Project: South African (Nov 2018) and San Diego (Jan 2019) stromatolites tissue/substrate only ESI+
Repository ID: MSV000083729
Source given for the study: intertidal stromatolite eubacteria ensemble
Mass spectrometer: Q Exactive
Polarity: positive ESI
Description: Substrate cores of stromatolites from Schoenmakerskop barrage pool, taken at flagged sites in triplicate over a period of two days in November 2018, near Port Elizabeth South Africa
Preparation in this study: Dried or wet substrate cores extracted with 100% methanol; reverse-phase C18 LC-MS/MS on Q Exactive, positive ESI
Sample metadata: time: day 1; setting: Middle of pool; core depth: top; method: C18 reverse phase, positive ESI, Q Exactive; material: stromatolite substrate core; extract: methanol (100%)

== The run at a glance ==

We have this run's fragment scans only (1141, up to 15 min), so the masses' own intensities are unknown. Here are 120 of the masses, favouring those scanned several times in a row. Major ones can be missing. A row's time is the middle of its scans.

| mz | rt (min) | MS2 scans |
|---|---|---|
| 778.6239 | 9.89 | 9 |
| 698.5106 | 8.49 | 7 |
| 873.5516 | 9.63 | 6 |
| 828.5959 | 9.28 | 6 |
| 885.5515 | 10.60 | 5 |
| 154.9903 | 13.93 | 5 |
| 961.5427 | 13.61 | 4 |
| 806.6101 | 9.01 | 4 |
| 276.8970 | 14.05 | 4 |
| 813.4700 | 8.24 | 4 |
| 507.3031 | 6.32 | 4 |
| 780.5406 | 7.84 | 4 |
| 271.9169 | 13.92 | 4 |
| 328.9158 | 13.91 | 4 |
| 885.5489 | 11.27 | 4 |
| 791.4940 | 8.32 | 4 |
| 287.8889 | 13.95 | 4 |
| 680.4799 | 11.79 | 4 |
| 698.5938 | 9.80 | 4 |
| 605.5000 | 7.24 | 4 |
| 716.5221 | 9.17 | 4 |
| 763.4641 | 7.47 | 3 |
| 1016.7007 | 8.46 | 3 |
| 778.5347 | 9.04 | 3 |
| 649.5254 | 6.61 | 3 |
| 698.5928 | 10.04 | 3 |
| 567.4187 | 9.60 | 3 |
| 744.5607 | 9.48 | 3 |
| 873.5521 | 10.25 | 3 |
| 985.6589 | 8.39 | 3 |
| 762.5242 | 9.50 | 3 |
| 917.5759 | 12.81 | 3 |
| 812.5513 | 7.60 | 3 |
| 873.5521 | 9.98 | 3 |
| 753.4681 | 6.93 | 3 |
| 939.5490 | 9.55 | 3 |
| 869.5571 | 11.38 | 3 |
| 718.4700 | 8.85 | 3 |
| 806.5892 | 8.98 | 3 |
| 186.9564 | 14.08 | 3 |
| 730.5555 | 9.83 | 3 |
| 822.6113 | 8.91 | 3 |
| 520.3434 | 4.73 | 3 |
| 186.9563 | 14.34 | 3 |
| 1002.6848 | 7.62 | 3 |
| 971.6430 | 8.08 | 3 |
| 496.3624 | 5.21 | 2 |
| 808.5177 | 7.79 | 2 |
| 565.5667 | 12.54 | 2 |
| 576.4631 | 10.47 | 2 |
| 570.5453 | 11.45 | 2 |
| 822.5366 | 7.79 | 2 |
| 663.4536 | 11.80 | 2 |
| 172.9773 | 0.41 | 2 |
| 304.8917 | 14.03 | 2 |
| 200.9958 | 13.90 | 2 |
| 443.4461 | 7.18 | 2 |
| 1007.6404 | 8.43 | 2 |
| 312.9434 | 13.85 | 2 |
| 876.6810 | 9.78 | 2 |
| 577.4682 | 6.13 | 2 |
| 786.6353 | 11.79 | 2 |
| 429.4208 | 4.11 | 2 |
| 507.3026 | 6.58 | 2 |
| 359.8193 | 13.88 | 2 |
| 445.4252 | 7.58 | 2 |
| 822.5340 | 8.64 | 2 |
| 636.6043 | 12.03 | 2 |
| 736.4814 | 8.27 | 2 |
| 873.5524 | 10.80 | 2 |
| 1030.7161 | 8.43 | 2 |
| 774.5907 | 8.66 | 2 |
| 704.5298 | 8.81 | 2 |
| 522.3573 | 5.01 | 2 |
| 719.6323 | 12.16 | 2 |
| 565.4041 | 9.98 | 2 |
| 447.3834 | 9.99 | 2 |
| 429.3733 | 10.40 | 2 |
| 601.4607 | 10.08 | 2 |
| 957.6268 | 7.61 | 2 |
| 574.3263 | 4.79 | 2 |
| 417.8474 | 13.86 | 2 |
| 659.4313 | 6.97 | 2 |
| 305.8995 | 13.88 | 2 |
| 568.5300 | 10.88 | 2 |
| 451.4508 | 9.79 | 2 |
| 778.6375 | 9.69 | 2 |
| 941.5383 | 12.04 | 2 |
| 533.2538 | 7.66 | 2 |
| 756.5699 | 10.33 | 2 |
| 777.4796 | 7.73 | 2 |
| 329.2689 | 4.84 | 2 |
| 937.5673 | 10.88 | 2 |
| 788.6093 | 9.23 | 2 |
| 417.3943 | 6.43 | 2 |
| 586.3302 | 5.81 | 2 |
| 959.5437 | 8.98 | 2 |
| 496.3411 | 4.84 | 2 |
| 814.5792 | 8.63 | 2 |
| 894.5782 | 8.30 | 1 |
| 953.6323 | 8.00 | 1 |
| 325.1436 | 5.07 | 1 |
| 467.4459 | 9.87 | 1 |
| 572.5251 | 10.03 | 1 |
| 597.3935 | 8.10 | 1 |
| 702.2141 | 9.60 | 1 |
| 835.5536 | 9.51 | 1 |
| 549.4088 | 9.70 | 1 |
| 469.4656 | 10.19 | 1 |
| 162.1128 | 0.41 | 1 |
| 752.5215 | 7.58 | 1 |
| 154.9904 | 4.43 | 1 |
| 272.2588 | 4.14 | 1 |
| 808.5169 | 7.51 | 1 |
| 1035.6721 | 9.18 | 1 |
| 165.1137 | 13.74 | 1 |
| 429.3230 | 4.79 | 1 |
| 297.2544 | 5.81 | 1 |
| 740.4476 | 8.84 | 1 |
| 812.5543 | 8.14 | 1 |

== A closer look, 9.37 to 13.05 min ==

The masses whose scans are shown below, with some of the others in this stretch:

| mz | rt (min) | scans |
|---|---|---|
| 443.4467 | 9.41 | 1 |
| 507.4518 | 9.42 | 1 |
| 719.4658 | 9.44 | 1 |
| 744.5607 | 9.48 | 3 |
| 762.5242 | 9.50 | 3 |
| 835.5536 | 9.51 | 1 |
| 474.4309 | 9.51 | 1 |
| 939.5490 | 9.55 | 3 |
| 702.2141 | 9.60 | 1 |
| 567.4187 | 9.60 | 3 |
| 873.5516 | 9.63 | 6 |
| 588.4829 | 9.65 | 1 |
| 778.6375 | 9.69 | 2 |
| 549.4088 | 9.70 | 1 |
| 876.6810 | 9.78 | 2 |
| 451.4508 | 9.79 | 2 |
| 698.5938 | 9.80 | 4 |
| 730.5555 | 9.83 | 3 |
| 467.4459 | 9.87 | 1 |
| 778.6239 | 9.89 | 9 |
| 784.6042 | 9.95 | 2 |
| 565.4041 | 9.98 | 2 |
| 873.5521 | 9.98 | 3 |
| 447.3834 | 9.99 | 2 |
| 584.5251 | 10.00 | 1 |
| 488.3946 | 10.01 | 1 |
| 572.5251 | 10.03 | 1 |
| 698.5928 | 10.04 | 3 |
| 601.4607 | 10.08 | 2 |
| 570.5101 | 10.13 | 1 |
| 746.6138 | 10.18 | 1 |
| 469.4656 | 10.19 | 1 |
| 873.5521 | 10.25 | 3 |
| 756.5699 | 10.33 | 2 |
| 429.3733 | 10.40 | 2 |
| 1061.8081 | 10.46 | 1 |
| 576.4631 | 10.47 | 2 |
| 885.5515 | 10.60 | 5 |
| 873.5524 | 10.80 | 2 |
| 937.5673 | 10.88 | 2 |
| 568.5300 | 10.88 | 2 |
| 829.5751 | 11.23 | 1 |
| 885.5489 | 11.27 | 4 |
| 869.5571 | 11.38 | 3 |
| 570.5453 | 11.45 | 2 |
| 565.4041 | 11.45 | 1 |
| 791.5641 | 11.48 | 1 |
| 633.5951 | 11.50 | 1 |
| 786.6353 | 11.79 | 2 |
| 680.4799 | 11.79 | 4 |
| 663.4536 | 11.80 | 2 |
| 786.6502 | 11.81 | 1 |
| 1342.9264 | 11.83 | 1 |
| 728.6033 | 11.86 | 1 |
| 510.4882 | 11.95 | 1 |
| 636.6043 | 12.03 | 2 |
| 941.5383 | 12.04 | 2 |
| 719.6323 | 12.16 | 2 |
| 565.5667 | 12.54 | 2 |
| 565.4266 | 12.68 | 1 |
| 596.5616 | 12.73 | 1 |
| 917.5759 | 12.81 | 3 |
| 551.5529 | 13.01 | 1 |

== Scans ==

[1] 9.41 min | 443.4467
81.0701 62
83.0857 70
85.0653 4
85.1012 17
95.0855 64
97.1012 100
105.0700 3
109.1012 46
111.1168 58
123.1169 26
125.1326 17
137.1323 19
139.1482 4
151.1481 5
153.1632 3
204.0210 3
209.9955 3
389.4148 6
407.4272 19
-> Ion C28H59O3+, likely [M+H]+ of C28H58O3; structure open. (p = 0.99). Likely class: Fatty Acyls.
Possible structures for C28H58O3 [M+H]+ (probability):
- octacosane-1,10,28-triol, OCCCCCCCCCCCCCCCCCCC(O)CCCCCCCCCO: 17%
- octacosane-1,3,27-triol, CC(O)CCCCCCCCCCCCCCCCCCCCCCCC(O)CCO: 6%
- not listed: 77%
Peak formulas, by exact mass:
- 389.4148 C28H53+ (loss of 3 H2O)
- 151.1481 C11H19+
- 139.1482 C10H19+
- 137.1323 C10H17+
- 125.1326 C9H17+
- 123.1169 C9H15+
- 111.1168 C8H15+
- 109.1012 C8H13+
- 97.1012 C7H13+
- 95.0855 C7H11+
- 85.1012 C6H13+
- 83.0857 C6H11+
- 81.0701 C6H9+

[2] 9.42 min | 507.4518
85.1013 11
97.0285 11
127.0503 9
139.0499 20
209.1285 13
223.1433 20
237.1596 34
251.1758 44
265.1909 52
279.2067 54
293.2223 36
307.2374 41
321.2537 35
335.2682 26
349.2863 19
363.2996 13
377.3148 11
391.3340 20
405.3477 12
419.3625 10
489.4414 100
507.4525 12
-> Best ion formula, uncertain: C31H59N2O3+. (p = 0.78).
Peak formulas, by exact mass:
- 507.4525 C31H59N2O3+ precursor
- 489.4414 C31H57N2O2+ (loss of H2O)
- 419.3625 C26H47N2O2+ (loss of C5H12O)
- 405.3477 C25H45N2O2+
- 363.2996 C22H39N2O2+
- 349.2863 C21H37N2O2+
- 321.2537 C19H33N2O2+
- 307.2374 C18H31N2O2+
- 293.2223 C17H29N2O2+
- 279.2067 C16H27N2O2+
- 265.1909 C15H25N2O2+
- 251.1758 C14H23N2O2+
- 237.1596 C13H21N2O2+
- 223.1433 C12H19N2O2+
- 209.1285 C11H17N2O2+
- 139.0499 C6H7N2O2+
- 127.0503 C5H7N2O2+
- 97.0285 C5H5O2+
- 85.1013 C6H13+

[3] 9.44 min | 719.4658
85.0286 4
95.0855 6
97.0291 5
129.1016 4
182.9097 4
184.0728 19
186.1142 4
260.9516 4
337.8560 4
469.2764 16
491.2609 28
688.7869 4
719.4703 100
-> Low-mass fragments fit 95.0855 C7H11+, 85.0286 C4H5O2+.

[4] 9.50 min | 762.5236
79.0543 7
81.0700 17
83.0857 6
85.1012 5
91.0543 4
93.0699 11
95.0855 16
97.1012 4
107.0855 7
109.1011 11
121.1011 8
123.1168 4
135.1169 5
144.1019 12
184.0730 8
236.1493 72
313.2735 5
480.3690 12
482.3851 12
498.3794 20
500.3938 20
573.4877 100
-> Low-mass fragments fit 144.1019 C7H14NO2+, 121.1011 C9H13+, 109.1011 C8H13+, 107.0855 C8H11+, 95.0855 C7H11+, 93.0699 C7H9+, 85.1012 C6H13+, 83.0857 C6H11+, 81.0700 C6H9+, 79.0543 C6H7+.

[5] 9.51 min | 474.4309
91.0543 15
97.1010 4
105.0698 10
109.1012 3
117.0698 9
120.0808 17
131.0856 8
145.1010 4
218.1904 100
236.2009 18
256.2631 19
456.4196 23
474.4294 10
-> Ion C31H56NO2+, likely [M+H]+ of C31H55NO2; structure open. (p = 0.93).
Peak formulas, by exact mass:
- 474.4294 C31H56NO2+ precursor
- 456.4196 C31H54NO+ (loss of H2O)
- 256.2631 C16H34NO+
- 236.2009 C15H26NO+
- 218.1904 C15H24N+
- 131.0856 C10H11+
- 120.0808 C8H10N+
- 117.0698 C9H9+
- 105.0698 C8H9+
- 91.0543 C7H7+

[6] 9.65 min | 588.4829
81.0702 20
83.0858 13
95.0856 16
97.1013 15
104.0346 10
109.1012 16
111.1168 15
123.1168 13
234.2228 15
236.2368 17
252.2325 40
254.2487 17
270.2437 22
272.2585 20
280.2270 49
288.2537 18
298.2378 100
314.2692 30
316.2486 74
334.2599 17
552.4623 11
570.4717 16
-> Ion C33H66NO7+, likely [M+H]+ of C33H65NO7; structure open. (p = 0.97).
Peak formulas, by exact mass:
- 570.4717 C33H64NO6+ (loss of H2O)
- 552.4623 C33H62NO5+ (loss of 2 H2O)
- 334.2599 C17H36NO5+
- 316.2486 C17H34NO4+
- 314.2692 C18H36NO3+
- 298.2378 C17H32NO3+
- 288.2537 C16H34NO3+
- 280.2270 C17H30NO2+
- 272.2585 C16H34NO2+
- 270.2437 C16H32NO2+
- 254.2487 C16H32NO+
- 252.2325 C16H30NO+
- 236.2368 C16H30N+
- 123.1168 C9H15+
- 111.1168 C8H15+
- 109.1012 C8H13+
- 104.0346 C3H6NO3+
- 97.1013 C7H13+
- 95.0856 C7H11+
- 83.0858 C6H11+
- 81.0702 C6H9+

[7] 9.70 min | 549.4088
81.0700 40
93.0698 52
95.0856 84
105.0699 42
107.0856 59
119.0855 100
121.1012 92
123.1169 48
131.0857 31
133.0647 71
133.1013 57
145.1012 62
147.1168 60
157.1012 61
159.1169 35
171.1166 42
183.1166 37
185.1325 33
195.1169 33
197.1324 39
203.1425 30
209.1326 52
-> Best ion formula, uncertain: C40H53O+. (p = 0.76). Likely class: Prenol lipids.
Peak formulas, by exact mass:
- 209.1326 C16H17+
- 203.1425 C14H19O+
- 197.1324 C15H17+
- 195.1169 C15H15+
- 185.1325 C14H17+
- 183.1166 C14H15+
- 171.1166 C13H15+
- 159.1169 C12H15+
- 157.1012 C12H13+
- 147.1168 C11H15+
- 145.1012 C11H13+
- 133.1013 C10H13+
- 133.0647 C9H9O+
- 131.0857 C10H11+
- 123.1169 C9H15+
- 121.1012 C9H13+
- 119.0855 C9H11+
- 107.0856 C8H11+
- 105.0699 C8H9+
- 95.0856 C7H11+
- 93.0698 C7H9+
- 81.0700 C6H9+

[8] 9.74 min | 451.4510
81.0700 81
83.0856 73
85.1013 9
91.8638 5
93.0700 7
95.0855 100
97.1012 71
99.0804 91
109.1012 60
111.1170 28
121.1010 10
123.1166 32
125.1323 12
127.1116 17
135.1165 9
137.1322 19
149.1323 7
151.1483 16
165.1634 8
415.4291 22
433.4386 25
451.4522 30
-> Ion formula C30H59O2+; adduct and structure open. (p = 0.99).
Peak formulas, by exact mass:
- 451.4522 C30H59O2+ precursor
- 415.4291 C30H55+ (loss of 2 H2O)
- 165.1634 C12H21+
- 151.1483 C11H19+
- 149.1323 C11H17+
- 137.1322 C10H17+
- 135.1165 C10H15+
- 127.1116 C8H15O+
- 125.1323 C9H17+
- 123.1166 C9H15+
- 121.1010 C9H13+
- 111.1170 C8H15+
- 109.1012 C8H13+
- 99.0804 C6H11O+
- 97.1012 C7H13+
- 95.0855 C7H11+
- 93.0700 C7H9+
- 85.1013 C6H13+
- 83.0856 C6H11+
- 81.0700 C6H9+

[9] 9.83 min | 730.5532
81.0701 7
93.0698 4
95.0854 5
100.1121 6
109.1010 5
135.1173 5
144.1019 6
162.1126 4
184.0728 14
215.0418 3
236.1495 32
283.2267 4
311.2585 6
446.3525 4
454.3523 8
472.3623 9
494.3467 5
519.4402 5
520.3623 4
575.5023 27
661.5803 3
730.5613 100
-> Low-mass fragments fit 162.1126 C7H16NO3+, 144.1019 C7H14NO2+, 135.1173 C10H15+, 109.1010 C8H13+, 100.1121 C6H14N+, 95.0854 C7H11+, 93.0698 C7H9+, 81.0701 C6H9+.

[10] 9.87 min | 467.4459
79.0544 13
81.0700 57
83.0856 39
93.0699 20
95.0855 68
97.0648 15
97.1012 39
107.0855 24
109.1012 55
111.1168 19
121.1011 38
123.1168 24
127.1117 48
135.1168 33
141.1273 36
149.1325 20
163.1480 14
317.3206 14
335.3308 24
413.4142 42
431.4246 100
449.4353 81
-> Ion C30H59O3+, likely [M+H]+ of C30H58O3; structure open. (p = 0.78). Likely class: Fatty Acyls.
Peak formulas, by exact mass:
- 449.4353 C30H57O2+ (loss of H2O)
- 431.4246 C30H55O+ (loss of 2 H2O)
- 413.4142 C30H53+ (loss of 3 H2O)
- 335.3308 C23H43O+
- 163.1480 C12H19+
- 149.1325 C11H17+
- 141.1273 C9H17O+
- 135.1168 C10H15+
- 127.1117 C8H15O+
- 123.1168 C9H15+
- 121.1011 C9H13+
- 111.1168 C8H15+
- 109.1012 C8H13+
- 107.0855 C8H11+
- 97.1012 C7H13+
- 97.0648 C6H9O+
- 95.0855 C7H11+
- 93.0699 C7H9+
- 83.0856 C6H11+
- 81.0700 C6H9+
- 79.0544 C6H7+

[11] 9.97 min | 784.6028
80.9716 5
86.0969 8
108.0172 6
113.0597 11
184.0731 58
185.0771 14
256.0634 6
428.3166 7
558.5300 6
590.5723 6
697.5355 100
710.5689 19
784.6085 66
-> Low-mass fragments fit 113.0597 C6H9O2+, 86.0969 C5H12N+.

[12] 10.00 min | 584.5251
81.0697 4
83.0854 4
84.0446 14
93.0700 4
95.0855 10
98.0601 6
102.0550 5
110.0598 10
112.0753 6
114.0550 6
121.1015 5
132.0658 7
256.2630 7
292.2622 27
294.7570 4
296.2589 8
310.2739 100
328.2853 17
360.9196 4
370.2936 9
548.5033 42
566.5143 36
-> Probably Cer 35:1;O4, C35H69NO5, as [M+H]+. (p = 0.79).
Peak formulas, by exact mass:
- 566.5143 C35H68NO4+ (loss of H2O)
- 548.5033 C35H66NO3+ (loss of 2 H2O)
- 328.2853 C19H38NO3+
- 310.2739 C19H36NO2+
- 296.2589 C18H34NO2+
- 256.2630 C16H34NO+
- 132.0658 C5H10NO3+
- 121.1015 C9H13+
- 114.0550 C5H8NO2+
- 112.0753 C6H10NO+
- 110.0598 C6H8NO+
- 102.0550 C4H8NO2+
- 98.0601 C5H8NO+
- 95.0855 C7H11+
- 84.0446 C4H6NO+

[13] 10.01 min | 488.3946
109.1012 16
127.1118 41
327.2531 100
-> Best ion formula, uncertain: C27H54NO6+.
Peak formulas, by exact mass:
- 327.2531 C19H35O4+
- 127.1118 C8H15O+
- 109.1012 C8H13+

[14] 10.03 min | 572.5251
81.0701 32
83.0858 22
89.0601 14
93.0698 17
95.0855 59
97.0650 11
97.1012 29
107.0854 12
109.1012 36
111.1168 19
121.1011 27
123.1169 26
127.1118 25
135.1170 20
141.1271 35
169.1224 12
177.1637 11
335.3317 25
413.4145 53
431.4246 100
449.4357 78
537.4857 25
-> Best ion formula, uncertain: C34H70NO5+. This scan alone may not settle the call. (p = 0.74).
Peak formulas, by exact mass:
- 177.1637 C13H21+
- 169.1224 C10H17O2+
- 141.1271 C9H17O+
- 135.1170 C10H15+
- 127.1118 C8H15O+
- 123.1169 C9H15+
- 121.1011 C9H13+
- 111.1168 C8H15+
- 109.1012 C8H13+
- 107.0854 C8H11+
- 97.1012 C7H13+
- 97.0650 C6H9O+
- 95.0855 C7H11+
- 93.0698 C7H9+
- 83.0858 C6H11+
- 81.0701 C6H9+

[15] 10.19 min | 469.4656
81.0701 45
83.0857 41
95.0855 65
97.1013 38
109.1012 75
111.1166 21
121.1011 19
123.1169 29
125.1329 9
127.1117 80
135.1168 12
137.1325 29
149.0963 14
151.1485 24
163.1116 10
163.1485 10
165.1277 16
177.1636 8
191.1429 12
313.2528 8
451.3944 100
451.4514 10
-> Low-mass fragments fit 165.1277 C11H17O+, 163.1485 C12H19+, 163.1116 C11H15O+, 151.1485 C11H19+, 149.0963 C10H13O+, 137.1325 C10H17+, 135.1168 C10H15+, 127.1117 C8H15O+, 125.1329 C9H17+, 123.1169 C9H15+, 121.1011 C9H13+, 111.1166 C8H15+, 109.1012 C8H13+, 97.1013 C7H13+, 95.0855 C7H11+, 83.0857 C6H11+, 81.0701 C6H9+.

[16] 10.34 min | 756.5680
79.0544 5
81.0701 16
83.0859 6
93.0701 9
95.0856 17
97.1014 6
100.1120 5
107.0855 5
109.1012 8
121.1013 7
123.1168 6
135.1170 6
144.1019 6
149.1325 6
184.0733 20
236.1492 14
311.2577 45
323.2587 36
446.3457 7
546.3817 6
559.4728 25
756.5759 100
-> Low-mass fragments fit 149.1325 C11H17+, 144.1019 C7H14NO2+, 135.1170 C10H15+, 123.1168 C9H15+, 121.1013 C9H13+, 109.1012 C8H13+, 107.0855 C8H11+, 100.1120 C6H14N+, 97.1014 C7H13+, 95.0856 C7H11+, 93.0701 C7H9+, 83.0859 C6H11+, 81.0701 C6H9+, 79.0544 C6H7+.

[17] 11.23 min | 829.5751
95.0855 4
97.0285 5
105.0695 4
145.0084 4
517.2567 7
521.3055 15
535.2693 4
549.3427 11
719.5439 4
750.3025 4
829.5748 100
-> Low-mass fragments fit 105.0695 C8H9+, 97.0285 C5H5O2+, 95.0855 C7H11+.

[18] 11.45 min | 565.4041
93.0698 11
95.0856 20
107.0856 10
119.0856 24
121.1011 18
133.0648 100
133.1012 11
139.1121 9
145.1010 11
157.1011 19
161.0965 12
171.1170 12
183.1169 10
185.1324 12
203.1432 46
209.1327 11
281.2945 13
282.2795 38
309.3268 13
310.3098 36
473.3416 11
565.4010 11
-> [M+H]+ of C40H52O2, probably Canthaxanthin (Euglenanone), CC(C=CC=C(C)C=CC1=C(C)C(=O)CCC1(C)C)=CC=CC=C(C)C=CC=C(C)C=CC1=C(C)C(=O)CCC1(C)C. (p = 0.70). Likely class: Prenol lipids.
Possible structures for C40H52O2 [M+H]+ (probability):
- Canthaxanthin (Euglenanone), CC(C=CC=C(C)C=CC1=C(C)C(=O)CCC1(C)C)=CC=CC=C(C)C=CC=C(C)C=CC1=C(C)C(=O)CCC1(C)C: 70%
- CC(C=CC=C(C)C=CC1=CC(=O)C(C)CC1(C)C)=CC=CC=C(C)C=CC=C(C)C=CC1=C(C)C(=O)CCC1(C)C: 5%
- CC(C=CC=C(C)C=CC1=C(C)C(=O)CCC1(C)C)=CC=CC=C(C)C=CC=C(C)C=CC1C=C(C)C(=O)CC1(C)C: 3%
- not listed: 22%
Peak formulas, by exact mass:
- 565.4010 C40H53O2+ precursor
- 473.3416 C33H45O2+ (loss of C7H8)
- 209.1327 C16H17+
- 203.1432 C14H19O+ (piece *C=C(C)C=CC1=C(C)C(=O)CCC1(C)C)
- 185.1324 C14H17+
- 183.1169 C14H15+
- 171.1170 C13H15+
- 161.0965 C11H13O+
- 157.1011 C12H13+
- 145.1010 C11H13+
- 139.1121 C9H15O+ (piece *C1=C(C)C(=O)CCC1(C)C)
- 133.1012 C10H13+
- 133.0648 C9H9O+
- 121.1011 C9H13+
- 119.0856 C9H11+
- 107.0856 C8H11+
- 95.0856 C7H11+
- 93.0698 C7H9+

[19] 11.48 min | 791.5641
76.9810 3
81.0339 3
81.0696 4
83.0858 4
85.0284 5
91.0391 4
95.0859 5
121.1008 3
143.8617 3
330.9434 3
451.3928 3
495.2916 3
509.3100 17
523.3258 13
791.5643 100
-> Low-mass fragments fit 121.1008 C9H13+, 95.0859 C7H11+, 91.0391 C3H7O3+, 85.0284 C4H5O2+, 83.0858 C6H11+, 81.0696 C6H9+, 81.0339 C5H5O+.

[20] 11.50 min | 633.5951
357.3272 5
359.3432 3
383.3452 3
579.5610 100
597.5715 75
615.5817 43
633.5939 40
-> Best ion formula, uncertain: C40H77N2O3+. (p = 0.61).
Peak formulas, by exact mass:
- 633.5939 C40H77N2O3+ precursor
- 615.5817 C40H75N2O2+ (loss of H2O)
- 597.5715 C40H73N2O+ (loss of 2 H2O)
- 579.5610 C40H71N2+ (loss of 3 H2O)

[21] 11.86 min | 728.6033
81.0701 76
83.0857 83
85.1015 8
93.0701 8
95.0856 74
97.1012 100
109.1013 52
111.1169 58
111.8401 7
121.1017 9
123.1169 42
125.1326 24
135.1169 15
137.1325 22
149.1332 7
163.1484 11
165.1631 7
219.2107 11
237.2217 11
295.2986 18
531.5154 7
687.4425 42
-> Best ion formula, uncertain: C42H82NO8+. (p = 0.77).
Peak formulas, by exact mass:
- 531.5154 C36H67O2+
- 237.2217 C16H29O+
- 219.2107 C16H27+
- 165.1631 C12H21+
- 163.1484 C12H19+
- 149.1332 C11H17+
- 137.1325 C10H17+
- 135.1169 C10H15+
- 125.1326 C9H17+
- 123.1169 C9H15+
- 121.1017 C9H13+
- 111.1169 C8H15+
- 109.1013 C8H13+
- 97.1012 C7H13+
- 95.0856 C7H11+
- 93.0701 C7H9+
- 85.1015 C6H13+
- 83.0857 C6H11+
- 81.0701 C6H9+

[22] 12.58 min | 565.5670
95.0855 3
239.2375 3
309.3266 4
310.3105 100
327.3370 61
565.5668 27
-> Tentatively N-[4-(hexadecanoylamino)butyl]hexadecanamide, CCCCCCCCCCCCCCCC(=O)NCCCCNC(=O)CCCCCCCCCCCCCCC or a related isomer (C36H72N2O2, [M+H]+). (p = 0.69).
Peak formulas, by exact mass:
- 565.5668 C36H73N2O2+ precursor
- 327.3370 C20H43N2O+
- 310.3105 C20H40NO+

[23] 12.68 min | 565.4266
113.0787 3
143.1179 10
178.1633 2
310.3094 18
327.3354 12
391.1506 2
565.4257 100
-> Best ion formula, uncertain: C32H62NaO4S+. Another ion of the same compound would help confirm this.

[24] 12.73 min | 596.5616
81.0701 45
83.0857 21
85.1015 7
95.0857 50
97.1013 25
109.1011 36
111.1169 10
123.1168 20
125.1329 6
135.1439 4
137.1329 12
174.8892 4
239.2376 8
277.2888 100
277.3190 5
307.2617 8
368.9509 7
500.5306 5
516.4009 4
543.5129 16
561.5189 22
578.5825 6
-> Best ion formula, uncertain: C37H74NO4+.
Peak formulas, by exact mass:
- 543.5129 C37H67O2+ (loss of 2 H2O + NH3)
- 277.2888 C20H37+
- 239.2376 C16H31O+
- 137.1329 C10H17+
- 125.1329 C9H17+
- 123.1168 C9H15+
- 111.1169 C8H15+
- 109.1011 C8H13+
- 97.1013 C7H13+
- 95.0857 C7H11+
- 85.1015 C6H13+
- 83.0857 C6H11+
- 81.0701 C6H9+

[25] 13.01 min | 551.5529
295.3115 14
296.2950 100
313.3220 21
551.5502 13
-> Best ion formula, uncertain: C35H71N2O2+. (p = 0.64).
Possible structures for C35H70N2O2 [M+H]+ (probability):
- N-[3-(hexadecanoylamino)propyl]hexadecanamide, CCCCCCCCCCCCCCCC(=O)NCCCNC(=O)CCCCCCCCCCCCCCC: 35%
- not listed: 65%
Peak formulas, by exact mass:
- 551.5502 C35H71N2O2+ precursor
- 313.3220 C19H41N2O+
- 296.2950 C19H38NO+
- 295.3115 C19H39N2+

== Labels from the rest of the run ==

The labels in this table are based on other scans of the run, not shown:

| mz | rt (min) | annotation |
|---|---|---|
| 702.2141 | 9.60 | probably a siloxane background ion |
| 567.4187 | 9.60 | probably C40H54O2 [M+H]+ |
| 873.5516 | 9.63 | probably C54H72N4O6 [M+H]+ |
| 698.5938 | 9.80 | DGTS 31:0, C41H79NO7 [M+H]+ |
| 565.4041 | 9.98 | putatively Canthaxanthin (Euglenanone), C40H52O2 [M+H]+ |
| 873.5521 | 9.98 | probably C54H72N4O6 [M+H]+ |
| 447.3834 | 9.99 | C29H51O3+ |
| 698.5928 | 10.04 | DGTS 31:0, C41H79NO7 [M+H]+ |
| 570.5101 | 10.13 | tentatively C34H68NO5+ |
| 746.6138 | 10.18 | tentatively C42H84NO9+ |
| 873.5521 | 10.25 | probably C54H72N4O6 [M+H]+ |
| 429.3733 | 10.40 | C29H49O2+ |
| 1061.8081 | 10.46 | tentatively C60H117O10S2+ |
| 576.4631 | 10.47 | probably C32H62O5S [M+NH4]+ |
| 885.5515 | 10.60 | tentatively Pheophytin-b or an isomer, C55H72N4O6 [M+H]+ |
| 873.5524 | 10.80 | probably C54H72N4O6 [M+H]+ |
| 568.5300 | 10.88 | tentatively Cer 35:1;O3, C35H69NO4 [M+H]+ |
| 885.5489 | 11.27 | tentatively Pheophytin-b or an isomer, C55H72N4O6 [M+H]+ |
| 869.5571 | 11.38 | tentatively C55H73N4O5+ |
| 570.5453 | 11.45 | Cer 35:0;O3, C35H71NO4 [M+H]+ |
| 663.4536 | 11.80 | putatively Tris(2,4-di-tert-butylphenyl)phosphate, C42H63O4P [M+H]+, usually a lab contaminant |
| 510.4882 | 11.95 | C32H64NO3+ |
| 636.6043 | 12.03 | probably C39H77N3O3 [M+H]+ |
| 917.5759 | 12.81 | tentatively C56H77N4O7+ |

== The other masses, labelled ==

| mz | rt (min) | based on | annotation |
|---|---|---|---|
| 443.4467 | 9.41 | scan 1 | probably C28H58O3 [M+H]+ |
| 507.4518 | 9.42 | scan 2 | tentatively C31H59N2O3+ |
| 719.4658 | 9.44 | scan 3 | no label |
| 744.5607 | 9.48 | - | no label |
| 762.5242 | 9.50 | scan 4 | no label |
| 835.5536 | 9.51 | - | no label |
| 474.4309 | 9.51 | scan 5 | probably C31H55NO2 [M+H]+ |
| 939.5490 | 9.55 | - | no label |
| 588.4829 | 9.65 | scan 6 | probably C33H65NO7 [M+H]+ |
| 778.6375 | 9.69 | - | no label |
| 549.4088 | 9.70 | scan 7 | tentatively C40H53O+ |
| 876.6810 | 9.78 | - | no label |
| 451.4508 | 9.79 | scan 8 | C30H59O2+ |
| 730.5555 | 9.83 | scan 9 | no label |
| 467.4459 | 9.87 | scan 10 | probably C30H58O3 [M+H]+ |
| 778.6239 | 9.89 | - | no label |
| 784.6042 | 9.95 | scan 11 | no label |
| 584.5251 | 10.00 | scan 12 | likely Cer 35:1;O4, C35H69NO5 [M+H]+ |
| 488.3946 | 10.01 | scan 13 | tentatively C27H54NO6+ |
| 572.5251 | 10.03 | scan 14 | tentatively C34H70NO5+ |
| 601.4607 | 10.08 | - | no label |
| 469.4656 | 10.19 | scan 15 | no label |
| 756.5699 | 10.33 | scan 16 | no label |
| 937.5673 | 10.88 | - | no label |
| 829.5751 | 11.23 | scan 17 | no label |
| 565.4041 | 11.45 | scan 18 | likely Canthaxanthin (Euglenanone), C40H52O2 [M+H]+ |
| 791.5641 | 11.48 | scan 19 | no label |
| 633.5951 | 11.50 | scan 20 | tentatively C40H77N2O3+ |
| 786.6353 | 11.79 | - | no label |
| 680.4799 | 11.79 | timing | probably [M+NH4]+ of the molecule that gives 663.4536 (putatively Tris(2,4-di-tert-butylphenyl)phosphate), usually a lab contaminant |
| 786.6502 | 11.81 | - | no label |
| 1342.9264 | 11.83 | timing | probably [2M+NH4]+ of the molecule that gives 663.4536 (putatively Tris(2,4-di-tert-butylphenyl)phosphate), usually a lab contaminant |
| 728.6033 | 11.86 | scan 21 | tentatively C42H82NO8+ |
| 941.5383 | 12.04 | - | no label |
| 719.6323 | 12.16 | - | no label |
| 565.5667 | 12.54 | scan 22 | tentatively N-[4-(hexadecanoylamino)butyl]hexadecanamide or an isomer, C36H72N2O2 [M+H]+, usually a lab contaminant |
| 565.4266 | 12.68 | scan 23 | tentatively C32H62NaO4S+ |
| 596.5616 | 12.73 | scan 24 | tentatively C37H74NO4+ |
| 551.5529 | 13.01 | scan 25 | tentatively C35H71N2O2+ |

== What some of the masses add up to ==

- At 11.80 min, 3 masses probably come from one molecule, putatively Tris(2,4-di-tert-butylphenyl)phosphate (C42H63O4P), usually a lab contaminant: 663.4536 [M+H]+, 680.4799 [M+NH4]+ and 1342.9264 [2M+NH4]+.